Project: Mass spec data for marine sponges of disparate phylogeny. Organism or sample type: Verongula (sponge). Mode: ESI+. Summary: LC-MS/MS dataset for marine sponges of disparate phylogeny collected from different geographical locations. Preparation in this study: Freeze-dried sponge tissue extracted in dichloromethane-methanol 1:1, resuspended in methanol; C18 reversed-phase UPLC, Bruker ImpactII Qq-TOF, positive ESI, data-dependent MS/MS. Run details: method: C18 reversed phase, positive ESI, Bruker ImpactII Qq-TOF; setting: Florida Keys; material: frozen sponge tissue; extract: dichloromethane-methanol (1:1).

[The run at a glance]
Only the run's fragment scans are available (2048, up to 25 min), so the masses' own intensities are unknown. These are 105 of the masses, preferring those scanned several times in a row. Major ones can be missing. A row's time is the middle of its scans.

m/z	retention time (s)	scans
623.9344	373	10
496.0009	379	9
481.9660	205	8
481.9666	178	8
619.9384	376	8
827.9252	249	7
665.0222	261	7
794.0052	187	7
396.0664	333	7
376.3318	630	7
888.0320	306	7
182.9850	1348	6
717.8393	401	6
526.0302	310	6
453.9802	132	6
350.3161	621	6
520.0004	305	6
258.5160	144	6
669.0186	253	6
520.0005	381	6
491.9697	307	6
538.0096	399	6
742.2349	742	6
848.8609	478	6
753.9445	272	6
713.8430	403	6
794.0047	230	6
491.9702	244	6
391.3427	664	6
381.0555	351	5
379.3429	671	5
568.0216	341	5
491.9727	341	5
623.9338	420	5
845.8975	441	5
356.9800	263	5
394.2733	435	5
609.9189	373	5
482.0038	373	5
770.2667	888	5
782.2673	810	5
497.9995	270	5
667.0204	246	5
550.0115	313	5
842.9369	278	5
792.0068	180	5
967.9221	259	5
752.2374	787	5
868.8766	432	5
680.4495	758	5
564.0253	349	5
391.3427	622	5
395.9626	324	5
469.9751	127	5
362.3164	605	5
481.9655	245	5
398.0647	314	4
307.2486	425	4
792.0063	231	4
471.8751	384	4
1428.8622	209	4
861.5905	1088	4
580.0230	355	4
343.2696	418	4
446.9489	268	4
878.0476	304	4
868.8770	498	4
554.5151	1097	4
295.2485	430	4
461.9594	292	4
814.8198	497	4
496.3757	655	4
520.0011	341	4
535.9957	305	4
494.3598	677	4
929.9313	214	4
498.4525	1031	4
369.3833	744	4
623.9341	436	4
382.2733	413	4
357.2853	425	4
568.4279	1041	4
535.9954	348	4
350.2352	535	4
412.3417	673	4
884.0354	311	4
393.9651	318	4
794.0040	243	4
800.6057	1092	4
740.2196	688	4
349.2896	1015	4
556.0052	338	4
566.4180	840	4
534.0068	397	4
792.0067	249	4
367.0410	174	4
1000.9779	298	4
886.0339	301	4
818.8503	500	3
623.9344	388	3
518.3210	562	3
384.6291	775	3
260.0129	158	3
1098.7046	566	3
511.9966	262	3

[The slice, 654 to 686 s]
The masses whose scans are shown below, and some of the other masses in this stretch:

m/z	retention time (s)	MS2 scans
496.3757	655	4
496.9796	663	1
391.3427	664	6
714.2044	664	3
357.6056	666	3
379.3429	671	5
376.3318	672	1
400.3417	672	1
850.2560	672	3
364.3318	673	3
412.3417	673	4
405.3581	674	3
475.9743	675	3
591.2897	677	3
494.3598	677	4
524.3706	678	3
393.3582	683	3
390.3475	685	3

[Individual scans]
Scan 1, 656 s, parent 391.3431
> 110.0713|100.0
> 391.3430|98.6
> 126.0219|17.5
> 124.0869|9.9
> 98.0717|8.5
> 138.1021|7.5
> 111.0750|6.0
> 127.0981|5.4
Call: Likely formula C23H42N4O ([M+H]+, ion C23H43N4O+). Estimated probability 0.92.
Ranked candidates for C23H42N4O [M+H]+: CCCCCCCCC=CCCCCCCCC(=O)NCCc1cnc(N)[nH]1 (in silico) 18% | none of these 82%
Fragment ions: 391.3430: C23H43N4O+ (precursor) | 138.1021: C7H12N3+ | 127.0981: C5H11N4+ | 124.0869: C6H10N3+ | 110.0713: C5H8N3+ | 98.0717: C4H8N3+

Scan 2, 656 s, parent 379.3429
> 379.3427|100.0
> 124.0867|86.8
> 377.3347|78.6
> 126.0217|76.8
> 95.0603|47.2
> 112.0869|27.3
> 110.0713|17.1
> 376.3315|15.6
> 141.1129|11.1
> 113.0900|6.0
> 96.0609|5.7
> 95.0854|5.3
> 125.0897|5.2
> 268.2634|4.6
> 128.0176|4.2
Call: Low-mass fragments fit 141.1129 C6H13N4+, 124.0867 C6H10N3+, 112.0869 C5H10N3+, 110.0713 C5H8N3+, 95.0854 C7H11+, 95.0603 C5H7N2+. Often a marker: 110.0713 (histidine immonium); isomers are possible. Formula: undetermined. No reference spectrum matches.

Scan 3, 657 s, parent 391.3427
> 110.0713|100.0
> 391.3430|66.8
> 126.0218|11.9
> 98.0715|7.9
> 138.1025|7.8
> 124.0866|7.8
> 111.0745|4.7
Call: Likely formula C23H42N4O ([M+H]+, ion C23H43N4O+). Estimated probability 0.92.
Ranked candidates for C23H42N4O [M+H]+: CCCCCCCCC=CCCCCCCCC(=O)NCCc1cnc(N)[nH]1 (in silico) 18% | none of these 82%
Fragment ions: 391.3430: C23H43N4O+ (precursor) | 138.1025: C7H12N3+ | 124.0866: C6H10N3+ | 110.0713: C5H8N3+ | 98.0715: C4H8N3+

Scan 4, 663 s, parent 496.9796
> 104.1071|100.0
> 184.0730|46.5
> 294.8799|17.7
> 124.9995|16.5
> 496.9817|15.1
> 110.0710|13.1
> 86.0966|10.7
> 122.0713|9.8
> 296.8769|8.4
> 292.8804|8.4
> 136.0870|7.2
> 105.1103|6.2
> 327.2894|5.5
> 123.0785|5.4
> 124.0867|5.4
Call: Low-mass fragments fit 136.0870 C7H10N3+, 124.0867 C6H10N3+, 122.0713 C6H8N3+, 110.0710 C5H8N3+, 104.1071 C5H14NO+, 86.0966 C5H12N+. Often a marker: 104.1071 (choline); isomers are possible. Formula: undetermined. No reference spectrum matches.

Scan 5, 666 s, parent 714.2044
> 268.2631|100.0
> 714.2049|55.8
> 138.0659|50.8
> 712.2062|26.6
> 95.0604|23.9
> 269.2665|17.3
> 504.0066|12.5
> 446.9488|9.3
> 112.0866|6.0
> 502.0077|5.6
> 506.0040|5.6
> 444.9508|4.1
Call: Low-mass fragments fit 138.0659 C6H8N3O+, 112.0866 C5H10N3+, 95.0604 C5H7N2+. Formula: undetermined. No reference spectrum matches.

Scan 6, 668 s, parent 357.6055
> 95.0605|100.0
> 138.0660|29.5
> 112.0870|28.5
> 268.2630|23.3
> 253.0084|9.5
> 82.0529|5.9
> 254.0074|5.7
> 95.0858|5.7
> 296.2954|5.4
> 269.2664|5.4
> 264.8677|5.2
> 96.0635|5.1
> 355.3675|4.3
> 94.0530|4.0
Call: Low-mass fragments fit 138.0660 C6H8N3O+, 112.0870 C5H10N3+, 95.0858 C7H11+, 95.0605 C5H7N2+. Formula: undetermined. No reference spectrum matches.

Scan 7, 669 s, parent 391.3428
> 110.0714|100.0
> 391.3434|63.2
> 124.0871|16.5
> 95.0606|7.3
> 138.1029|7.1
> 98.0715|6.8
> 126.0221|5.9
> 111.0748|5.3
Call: Likely formula C23H42N4O ([M+H]+, ion C23H43N4O+). Estimated probability 0.92.
Ranked candidates for C23H42N4O [M+H]+: CCCCCCCCC=CCCCCCCCC(=O)NCCc1cnc(N)[nH]1 (in silico) 18% | none of these 82%
Fragment ions: 391.3434: C23H43N4O+ (precursor) | 138.1029: C7H12N3+ | 124.0871: C6H10N3+ | 110.0714: C5H8N3+ | 98.0715: C4H8N3+ | 95.0606: C5H7N2+

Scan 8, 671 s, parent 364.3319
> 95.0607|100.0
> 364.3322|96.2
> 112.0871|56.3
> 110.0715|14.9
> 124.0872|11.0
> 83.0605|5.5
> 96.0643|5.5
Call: Likely formula C22H41N3O ([M+H]+, ion C22H42N3O+). Estimated probability 0.99. Likely class: Fatty Acyls.
Fragment ions: 364.3322: C22H42N3O+ (precursor) | 124.0872: C6H10N3+ | 112.0871: C5H10N3+ | 110.0715: C5H8N3+ | 95.0607: C5H7N2+ | 83.0605: C4H7N2+

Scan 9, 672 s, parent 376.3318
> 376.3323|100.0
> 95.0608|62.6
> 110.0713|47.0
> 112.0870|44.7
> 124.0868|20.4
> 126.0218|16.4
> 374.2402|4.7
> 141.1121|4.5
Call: Tentatively the lipid FA 18:1 amide of histamine (C23H41N3O, [M+H]+). Estimated probability 0.62.
Fragment ions: 376.3323: C23H42N3O+ (precursor) | 124.0868: C6H10N3+ | 112.0870: C5H10N3+ | 110.0713: C5H8N3+ | 95.0608: C5H7N2+

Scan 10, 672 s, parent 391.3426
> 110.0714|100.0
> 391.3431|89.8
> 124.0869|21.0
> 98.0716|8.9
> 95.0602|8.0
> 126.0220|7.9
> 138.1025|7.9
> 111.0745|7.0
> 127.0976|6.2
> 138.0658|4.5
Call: Likely formula C23H42N4O ([M+H]+, ion C23H43N4O+). Estimated probability 0.92.
Ranked candidates for C23H42N4O [M+H]+: CCCCCCCCC=CCCCCCCCC(=O)NCCc1cnc(N)[nH]1 (in silico) 18% | none of these 82%
Fragment ions: 391.3431: C23H43N4O+ (precursor) | 138.1025: C7H12N3+ | 138.0658: C6H8N3O+ | 127.0976: C5H11N4+ | 124.0869: C6H10N3+ | 110.0714: C5H8N3+ | 98.0716: C4H8N3+ | 95.0602: C5H7N2+

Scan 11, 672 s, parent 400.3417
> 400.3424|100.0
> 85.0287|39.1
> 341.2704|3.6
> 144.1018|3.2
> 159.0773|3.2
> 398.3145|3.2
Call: Fragments are those of a acylcarnitine. Mass fits CAR 16:0, C23H45NO4, as [M+H]+.
Fragment ions: 400.3424: C23H46NO4+ (precursor) | 341.2704: C20H37O4+ (C3H9N lost) | 144.1018: C7H14NO2+ | 85.0287: C4H5O2+

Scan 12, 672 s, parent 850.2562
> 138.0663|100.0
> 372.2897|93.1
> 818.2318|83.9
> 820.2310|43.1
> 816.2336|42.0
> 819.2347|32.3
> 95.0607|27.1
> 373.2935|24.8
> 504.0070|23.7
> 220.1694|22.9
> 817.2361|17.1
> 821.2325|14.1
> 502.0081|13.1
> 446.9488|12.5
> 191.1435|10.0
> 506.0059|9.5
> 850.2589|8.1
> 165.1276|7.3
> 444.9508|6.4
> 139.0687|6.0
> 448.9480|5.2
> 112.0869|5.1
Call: Losses from the precursor: CH4O to 818.2318. Low-mass fragments fit 165.1276 C11H17O+, 138.0663 C6H8N3O+, 112.0869 C5H10N3+, 95.0607 C5H7N2+. Formula: undetermined. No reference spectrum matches.

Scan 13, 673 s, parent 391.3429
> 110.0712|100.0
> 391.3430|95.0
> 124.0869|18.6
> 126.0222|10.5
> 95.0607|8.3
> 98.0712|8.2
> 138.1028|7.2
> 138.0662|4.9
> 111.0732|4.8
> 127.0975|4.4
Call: Likely formula C23H42N4O ([M+H]+, ion C23H43N4O+). Estimated probability 0.91.
Ranked candidates for C23H42N4O [M+H]+: CCCCCCCCC=CCCCCCCCC(=O)NCCc1cnc(N)[nH]1 (in silico) 18% | none of these 82%
Fragment ions: 391.3430: C23H43N4O+ (precursor) | 138.1028: C7H12N3+ | 138.0662: C6H8N3O+ | 127.0975: C5H11N4+ | 124.0869: C6H10N3+ | 110.0712: C5H8N3+ | 98.0712: C4H8N3+ | 95.0607: C5H7N2+

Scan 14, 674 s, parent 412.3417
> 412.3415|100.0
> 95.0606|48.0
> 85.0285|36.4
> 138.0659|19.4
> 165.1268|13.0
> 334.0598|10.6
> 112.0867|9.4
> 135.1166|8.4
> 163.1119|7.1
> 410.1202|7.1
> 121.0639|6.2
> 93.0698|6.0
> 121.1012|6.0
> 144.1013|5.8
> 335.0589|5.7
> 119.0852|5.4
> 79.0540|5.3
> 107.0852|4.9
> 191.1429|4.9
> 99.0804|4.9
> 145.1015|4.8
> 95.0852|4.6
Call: Ion formula C24H46NO4+; adduct and structure open. A better scan would help confirm this. Estimated probability 0.96.
Fragment ions: 412.3415: C24H46NO4+ (precursor) | 191.1429: C13H19O+ | 165.1268: C11H17O+ | 163.1119: C11H15O+ | 145.1015: C11H13+ | 144.1013: C7H14NO2+ | 135.1166: C10H15+ | 121.1012: C9H13+ | 121.0639: C8H9O+ | 119.0852: C9H11+ | 107.0852: C8H11+ | 99.0804: C6H11O+ | 95.0852: C7H11+ | 93.0698: C7H9+ | 85.0285: C4H5O2+ | 79.0540: C6H7+

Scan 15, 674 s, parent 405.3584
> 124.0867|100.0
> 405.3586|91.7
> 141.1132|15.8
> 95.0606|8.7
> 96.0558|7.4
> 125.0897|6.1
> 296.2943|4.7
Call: Likely formula C24H44N4O ([M+H]+, ion C24H45N4O+). Estimated probability 0.97.
Ranked candidates for C24H44N4O [M+H]+: CCCCCCCCC=CCCCCCCCC(=O)NCCCc1cnc(N)[nH]1 (in silico) 20% | none of these 80%
Fragment ions: 405.3586: C24H45N4O+ (precursor) | 296.2943: C19H38NO+ | 141.1132: C6H13N4+ | 124.0867: C6H10N3+ | 96.0558: C4H6N3+ | 95.0606: C5H7N2+

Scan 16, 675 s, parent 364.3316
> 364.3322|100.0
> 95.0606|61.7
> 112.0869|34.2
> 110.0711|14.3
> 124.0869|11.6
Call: Likely formula C22H41N3O ([M+H]+, ion C22H42N3O+). Estimated probability 0.99. Likely class: Fatty Acyls.
Fragment ions: 364.3322: C22H42N3O+ (precursor) | 124.0869: C6H10N3+ | 112.0869: C5H10N3+ | 110.0711: C5H8N3+ | 95.0606: C5H7N2+

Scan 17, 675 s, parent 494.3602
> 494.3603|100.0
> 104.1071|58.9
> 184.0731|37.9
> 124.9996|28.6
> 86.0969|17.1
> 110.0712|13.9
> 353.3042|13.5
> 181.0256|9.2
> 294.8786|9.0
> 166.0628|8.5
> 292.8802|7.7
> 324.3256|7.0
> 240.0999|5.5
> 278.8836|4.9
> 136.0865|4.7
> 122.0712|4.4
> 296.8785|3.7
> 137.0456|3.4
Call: [M+H]+ of LPC O-17:1, C25H52NO6P. Estimated probability 0.91.
Fragment ions: 494.3603: C25H53NO6P+ (precursor) | 353.3042: C22H41O3+ | 324.3256: C21H42NO+ | 240.0999: C8H19NO5P+ | 184.0731: C5H15NO4P+ | 181.0256: C5H10O5P+ | 166.0628: C5H13NO3P+ | 124.9996: C2H6O4P+ | 104.1071: C5H14NO+ | 86.0969: C5H12N+

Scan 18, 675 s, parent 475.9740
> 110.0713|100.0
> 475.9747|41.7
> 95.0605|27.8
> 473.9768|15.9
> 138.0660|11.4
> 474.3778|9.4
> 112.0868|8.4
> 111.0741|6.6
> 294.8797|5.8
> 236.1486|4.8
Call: Low-mass fragments fit 138.0660 C6H8N3O+, 112.0868 C5H10N3+, 110.0713 C5H8N3+, 95.0605 C5H7N2+. Often a marker: 110.0713 (histidine immonium); isomers are possible. Formula: undetermined. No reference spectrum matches.

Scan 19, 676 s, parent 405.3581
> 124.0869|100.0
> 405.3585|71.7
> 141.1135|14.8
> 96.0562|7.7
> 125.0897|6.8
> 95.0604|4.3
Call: Likely formula C24H44N4O ([M+H]+, ion C24H45N4O+). Estimated probability 0.98.
Ranked candidates for C24H44N4O [M+H]+: CCCCCCCCC=CCCCCCCCC(=O)NCCCc1cnc(N)[nH]1 (in silico) 20% | none of these 80%
Fragment ions: 405.3585: C24H45N4O+ (precursor) | 141.1135: C6H13N4+ | 124.0869: C6H10N3+ | 96.0562: C4H6N3+ | 95.0604: C5H7N2+

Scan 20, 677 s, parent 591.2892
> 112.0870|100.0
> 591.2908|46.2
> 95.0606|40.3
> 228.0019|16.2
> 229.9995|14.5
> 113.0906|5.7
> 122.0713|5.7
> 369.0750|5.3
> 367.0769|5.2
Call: Low-mass fragments fit 122.0713 C6H8N3+, 112.0870 C5H10N3+, 95.0606 C5H7N2+. Ranked ion formulas (unconfirmed): C24H44N6O9P+, score 0.08. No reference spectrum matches.

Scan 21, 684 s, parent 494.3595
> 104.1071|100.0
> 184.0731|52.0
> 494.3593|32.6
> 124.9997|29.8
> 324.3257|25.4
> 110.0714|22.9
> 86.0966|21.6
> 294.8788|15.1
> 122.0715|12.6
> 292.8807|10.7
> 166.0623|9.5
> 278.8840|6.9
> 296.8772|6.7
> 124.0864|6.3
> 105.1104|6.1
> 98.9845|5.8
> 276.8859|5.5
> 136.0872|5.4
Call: [M+H]+ of LPC O-17:1, C25H52NO6P. Estimated probability 0.90.
Fragment ions: 494.3593: C25H53NO6P+ (precursor) | 324.3257: C21H42NO+ | 184.0731: C5H15NO4P+ | 166.0623: C5H13NO3P+ | 124.9997: C2H6O4P+ | 104.1071: C5H14NO+ | 98.9845: H4O4P+ | 86.0966: C5H12N+

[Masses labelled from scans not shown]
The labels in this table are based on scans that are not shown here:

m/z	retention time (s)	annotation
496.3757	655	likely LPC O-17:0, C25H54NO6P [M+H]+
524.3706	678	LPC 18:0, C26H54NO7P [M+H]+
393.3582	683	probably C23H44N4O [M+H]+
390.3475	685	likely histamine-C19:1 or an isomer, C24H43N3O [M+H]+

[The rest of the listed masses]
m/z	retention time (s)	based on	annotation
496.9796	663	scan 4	unassigned
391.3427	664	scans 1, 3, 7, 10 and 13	probably C23H42N4O [M+H]+
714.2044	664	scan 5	unassigned
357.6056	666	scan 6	unassigned
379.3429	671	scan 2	unassigned
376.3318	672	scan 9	tentatively FA 18:1 amide of histamine, C23H41N3O [M+H]+
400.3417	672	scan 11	CAR 16:0, C23H45NO4 [M+H]+
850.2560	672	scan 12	unassigned
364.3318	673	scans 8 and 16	probably C22H41N3O [M+H]+
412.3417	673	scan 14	probably C24H46NO4+
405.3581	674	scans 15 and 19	probably C24H44N4O [M+H]+
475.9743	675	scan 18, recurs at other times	unassigned (perhaps background, or a peak's tail)
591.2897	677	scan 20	unassigned
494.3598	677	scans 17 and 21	LPC O-17:1, C25H52NO6P [M+H]+